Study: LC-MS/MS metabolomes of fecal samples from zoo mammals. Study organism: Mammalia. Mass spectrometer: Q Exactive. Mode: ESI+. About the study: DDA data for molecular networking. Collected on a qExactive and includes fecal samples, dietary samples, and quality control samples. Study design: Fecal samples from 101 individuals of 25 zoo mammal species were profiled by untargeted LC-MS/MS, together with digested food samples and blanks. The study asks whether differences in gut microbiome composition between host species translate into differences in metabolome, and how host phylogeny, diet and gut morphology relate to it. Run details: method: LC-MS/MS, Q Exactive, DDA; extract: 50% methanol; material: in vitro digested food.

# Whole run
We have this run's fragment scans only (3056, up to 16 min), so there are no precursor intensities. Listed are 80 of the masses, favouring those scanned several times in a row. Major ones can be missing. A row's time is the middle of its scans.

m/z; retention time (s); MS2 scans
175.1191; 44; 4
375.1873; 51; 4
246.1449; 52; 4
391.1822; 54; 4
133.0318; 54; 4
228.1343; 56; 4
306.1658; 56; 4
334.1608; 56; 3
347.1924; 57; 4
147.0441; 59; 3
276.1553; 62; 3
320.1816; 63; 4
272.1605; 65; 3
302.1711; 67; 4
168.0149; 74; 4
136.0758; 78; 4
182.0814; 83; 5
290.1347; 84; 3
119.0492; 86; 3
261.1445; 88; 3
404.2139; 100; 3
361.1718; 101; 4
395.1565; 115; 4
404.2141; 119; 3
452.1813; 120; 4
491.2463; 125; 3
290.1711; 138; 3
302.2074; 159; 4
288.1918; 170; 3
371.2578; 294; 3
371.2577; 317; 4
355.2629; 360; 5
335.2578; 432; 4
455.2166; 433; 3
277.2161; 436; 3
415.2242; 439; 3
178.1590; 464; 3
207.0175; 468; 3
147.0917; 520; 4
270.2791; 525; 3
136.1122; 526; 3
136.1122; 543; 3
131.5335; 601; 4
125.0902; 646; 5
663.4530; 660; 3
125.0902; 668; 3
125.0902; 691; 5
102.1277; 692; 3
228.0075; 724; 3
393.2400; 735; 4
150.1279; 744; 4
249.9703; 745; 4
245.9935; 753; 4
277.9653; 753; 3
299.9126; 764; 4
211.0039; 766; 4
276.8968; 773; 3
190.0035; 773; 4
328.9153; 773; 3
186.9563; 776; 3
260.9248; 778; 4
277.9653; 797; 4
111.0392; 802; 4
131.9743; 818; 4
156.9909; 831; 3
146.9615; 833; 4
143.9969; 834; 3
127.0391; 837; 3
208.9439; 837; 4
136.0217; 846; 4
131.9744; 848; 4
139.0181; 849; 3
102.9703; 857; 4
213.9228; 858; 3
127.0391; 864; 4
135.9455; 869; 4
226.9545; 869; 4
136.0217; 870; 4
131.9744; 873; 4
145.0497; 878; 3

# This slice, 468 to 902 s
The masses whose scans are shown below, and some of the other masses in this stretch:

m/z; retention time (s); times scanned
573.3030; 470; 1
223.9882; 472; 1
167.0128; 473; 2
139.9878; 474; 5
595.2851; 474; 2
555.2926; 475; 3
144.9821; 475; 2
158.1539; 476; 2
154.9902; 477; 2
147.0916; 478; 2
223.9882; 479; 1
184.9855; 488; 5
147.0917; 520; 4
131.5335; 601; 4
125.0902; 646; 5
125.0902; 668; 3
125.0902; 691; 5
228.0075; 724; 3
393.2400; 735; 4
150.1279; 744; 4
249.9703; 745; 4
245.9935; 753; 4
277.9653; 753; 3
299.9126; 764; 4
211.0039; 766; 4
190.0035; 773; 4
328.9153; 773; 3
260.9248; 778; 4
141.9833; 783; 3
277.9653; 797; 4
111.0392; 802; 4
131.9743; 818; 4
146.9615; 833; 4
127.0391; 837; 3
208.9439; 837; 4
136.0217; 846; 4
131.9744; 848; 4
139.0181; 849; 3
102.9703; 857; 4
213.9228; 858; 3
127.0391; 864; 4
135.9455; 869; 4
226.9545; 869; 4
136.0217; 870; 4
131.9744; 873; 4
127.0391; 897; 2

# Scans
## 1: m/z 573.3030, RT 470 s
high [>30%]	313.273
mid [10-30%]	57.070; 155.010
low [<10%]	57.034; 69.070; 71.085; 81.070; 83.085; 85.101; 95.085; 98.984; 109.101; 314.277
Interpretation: Likely the lipid LPI 16:0 (C25H49O12P, [M+H]+).
Fragment ions: 57.070 C4H9+ | 71.085 C5H11+ | 83.085 C6H11+ | 85.101 C6H13+ | 95.085 C7H11+ | 98.984 H4O4P+ | 155.010 C3H8O5P+ | 313.273 C19H37O3+

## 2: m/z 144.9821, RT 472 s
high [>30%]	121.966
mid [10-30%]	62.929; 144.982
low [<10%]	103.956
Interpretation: Likely inorganic or metal-containing ion.

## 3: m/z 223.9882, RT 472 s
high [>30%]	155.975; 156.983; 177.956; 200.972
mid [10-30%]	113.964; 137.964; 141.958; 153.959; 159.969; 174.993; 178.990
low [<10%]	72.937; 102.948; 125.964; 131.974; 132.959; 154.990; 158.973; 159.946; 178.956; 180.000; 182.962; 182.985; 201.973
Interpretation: Likely inorganic or metal-containing ion.

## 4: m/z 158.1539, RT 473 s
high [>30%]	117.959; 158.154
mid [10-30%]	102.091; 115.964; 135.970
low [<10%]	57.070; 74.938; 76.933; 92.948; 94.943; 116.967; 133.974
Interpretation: Ion formula probably C9H20NO+.

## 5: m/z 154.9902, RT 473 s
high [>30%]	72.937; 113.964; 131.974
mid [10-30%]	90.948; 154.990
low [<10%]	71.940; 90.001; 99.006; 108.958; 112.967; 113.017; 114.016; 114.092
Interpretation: Likely inorganic or metal-containing ion.

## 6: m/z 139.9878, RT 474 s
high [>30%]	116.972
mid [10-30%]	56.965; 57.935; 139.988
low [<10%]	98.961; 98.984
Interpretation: Likely inorganic or metal-containing ion.

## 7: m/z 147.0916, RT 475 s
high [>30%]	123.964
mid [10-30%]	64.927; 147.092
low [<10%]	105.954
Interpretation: Likely inorganic or metal-containing ion.

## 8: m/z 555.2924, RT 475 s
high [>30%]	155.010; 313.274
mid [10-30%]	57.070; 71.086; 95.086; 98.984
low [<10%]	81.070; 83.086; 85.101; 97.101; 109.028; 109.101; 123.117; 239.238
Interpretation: Likely the lipid LPI 16:0 (C25H49O12P, [M+H-H2O]+).
Fragment ions: 57.070 C4H9+ | 71.086 C5H11+ | 81.070 C6H9+ | 83.086 C6H11+ | 85.101 C6H13+ | 95.086 C7H11+ | 97.101 C7H13+ | 98.984 H4O4P+ | 109.028 C6H5O2+ | 109.101 C8H13+ | 123.117 C9H15+ | 155.010 C3H8O5P+ | 239.238 C16H31O+ | 313.274 C19H37O3+

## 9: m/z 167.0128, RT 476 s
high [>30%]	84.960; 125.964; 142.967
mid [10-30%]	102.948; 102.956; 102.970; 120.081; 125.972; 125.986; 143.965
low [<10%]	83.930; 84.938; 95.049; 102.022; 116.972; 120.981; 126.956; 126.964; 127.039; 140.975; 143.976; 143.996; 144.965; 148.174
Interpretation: Likely inorganic or metal-containing ion.

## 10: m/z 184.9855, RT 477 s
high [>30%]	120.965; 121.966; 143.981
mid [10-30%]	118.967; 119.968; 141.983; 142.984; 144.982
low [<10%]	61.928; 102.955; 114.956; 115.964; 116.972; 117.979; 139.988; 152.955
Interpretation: Likely inorganic or metal-containing ion.

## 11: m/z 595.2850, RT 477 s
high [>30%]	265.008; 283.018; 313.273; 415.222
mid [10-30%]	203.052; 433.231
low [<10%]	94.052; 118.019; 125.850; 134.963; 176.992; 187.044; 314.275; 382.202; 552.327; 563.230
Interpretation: Comes out with scan 1, and the two masses fit one molecule, C25H49O12P, as [M+H]+ there and [M+Na]+ here. So this ion is probably C25H49NaO12P+.
Fragment ions: 176.992 C3H7NaO5P+ | 187.044 C4H11O8+ | 203.052 C6H12NaO6+ | 265.008 C6H11NaO8P+ | 313.273 C19H37O3+ | 415.222 C19H37NaO6P+ | 433.231 C19H39NaO7P+

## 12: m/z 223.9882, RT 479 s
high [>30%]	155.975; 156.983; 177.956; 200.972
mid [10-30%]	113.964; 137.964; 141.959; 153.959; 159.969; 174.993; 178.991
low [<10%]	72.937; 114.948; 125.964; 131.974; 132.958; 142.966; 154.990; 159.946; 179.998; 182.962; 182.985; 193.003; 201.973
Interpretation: Likely inorganic or metal-containing ion.

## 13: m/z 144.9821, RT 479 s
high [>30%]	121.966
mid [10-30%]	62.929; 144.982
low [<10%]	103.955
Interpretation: Likely inorganic or metal-containing ion.

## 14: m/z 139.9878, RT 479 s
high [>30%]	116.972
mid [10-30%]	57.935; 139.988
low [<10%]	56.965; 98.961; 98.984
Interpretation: Likely inorganic or metal-containing ion.

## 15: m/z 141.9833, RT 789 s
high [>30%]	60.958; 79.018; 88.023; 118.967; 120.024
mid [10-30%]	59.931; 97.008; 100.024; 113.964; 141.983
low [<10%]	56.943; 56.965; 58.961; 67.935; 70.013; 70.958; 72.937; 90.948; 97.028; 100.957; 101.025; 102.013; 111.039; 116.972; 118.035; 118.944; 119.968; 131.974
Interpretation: Likely inorganic or metal-containing ion. This scan alone may not settle the call.

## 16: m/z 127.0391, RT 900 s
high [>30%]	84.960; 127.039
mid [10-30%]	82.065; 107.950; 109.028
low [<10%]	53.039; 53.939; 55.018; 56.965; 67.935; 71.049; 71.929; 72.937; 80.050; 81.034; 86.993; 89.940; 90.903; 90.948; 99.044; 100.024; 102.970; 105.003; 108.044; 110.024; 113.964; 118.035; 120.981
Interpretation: Ion formula probably C6H7O3+.

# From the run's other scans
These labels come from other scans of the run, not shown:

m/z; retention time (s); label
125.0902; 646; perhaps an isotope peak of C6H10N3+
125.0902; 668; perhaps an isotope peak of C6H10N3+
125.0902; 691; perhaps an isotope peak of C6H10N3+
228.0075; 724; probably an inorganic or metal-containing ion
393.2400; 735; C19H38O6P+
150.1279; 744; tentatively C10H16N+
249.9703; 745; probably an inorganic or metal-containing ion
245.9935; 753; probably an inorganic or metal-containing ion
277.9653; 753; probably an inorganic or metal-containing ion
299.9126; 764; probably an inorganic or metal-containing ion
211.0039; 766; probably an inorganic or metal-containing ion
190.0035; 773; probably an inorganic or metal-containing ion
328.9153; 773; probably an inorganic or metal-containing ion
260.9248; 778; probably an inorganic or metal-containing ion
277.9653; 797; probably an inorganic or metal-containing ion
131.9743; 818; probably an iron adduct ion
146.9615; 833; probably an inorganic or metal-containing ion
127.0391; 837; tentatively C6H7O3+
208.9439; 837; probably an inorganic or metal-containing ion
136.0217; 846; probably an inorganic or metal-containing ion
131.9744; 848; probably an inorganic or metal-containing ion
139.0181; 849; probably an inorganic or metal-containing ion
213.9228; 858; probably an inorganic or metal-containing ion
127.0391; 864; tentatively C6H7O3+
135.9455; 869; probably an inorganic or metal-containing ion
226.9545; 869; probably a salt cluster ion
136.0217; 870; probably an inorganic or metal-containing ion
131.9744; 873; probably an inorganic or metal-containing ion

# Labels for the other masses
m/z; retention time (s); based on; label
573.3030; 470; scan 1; likely LPI 16:0, C25H49O12P [M+H]+
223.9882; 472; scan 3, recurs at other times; probably an inorganic or metal-containing ion (perhaps background, or a peak's tail)
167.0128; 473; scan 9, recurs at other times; probably an inorganic or metal-containing ion (perhaps background, or a peak's tail)
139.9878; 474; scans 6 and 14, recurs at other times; probably an inorganic or metal-containing ion (perhaps background, or a peak's tail)
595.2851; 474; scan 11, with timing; probably [M+Na]+ of the molecule that gives 573.3030 (likely LPI 16:0)
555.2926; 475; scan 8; likely LPI 16:0, C25H49O12P [M+H-H2O]+
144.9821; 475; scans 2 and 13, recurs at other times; probably an inorganic or metal-containing ion (perhaps background, or a peak's tail)
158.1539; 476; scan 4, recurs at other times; tentatively C9H20NO+ (perhaps background, or a peak's tail)
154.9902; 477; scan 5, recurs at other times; probably an inorganic or metal-containing ion (perhaps background, or a peak's tail)
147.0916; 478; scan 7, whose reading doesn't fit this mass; no label
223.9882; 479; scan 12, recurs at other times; probably an inorganic or metal-containing ion (perhaps background, or a peak's tail)
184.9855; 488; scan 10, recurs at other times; probably an inorganic or metal-containing ion (perhaps background, or a peak's tail)
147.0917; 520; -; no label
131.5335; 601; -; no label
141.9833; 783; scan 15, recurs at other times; probably an inorganic or metal-containing ion (perhaps background, or a peak's tail)
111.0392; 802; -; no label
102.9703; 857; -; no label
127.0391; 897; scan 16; tentatively C6H7O3+

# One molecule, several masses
- At 470 s, 2 masses probably come from one molecule, likely LPI 16:0 (C25H49O12P): 573.3030 [M+H]+ and 595.2851 [M+Na]+.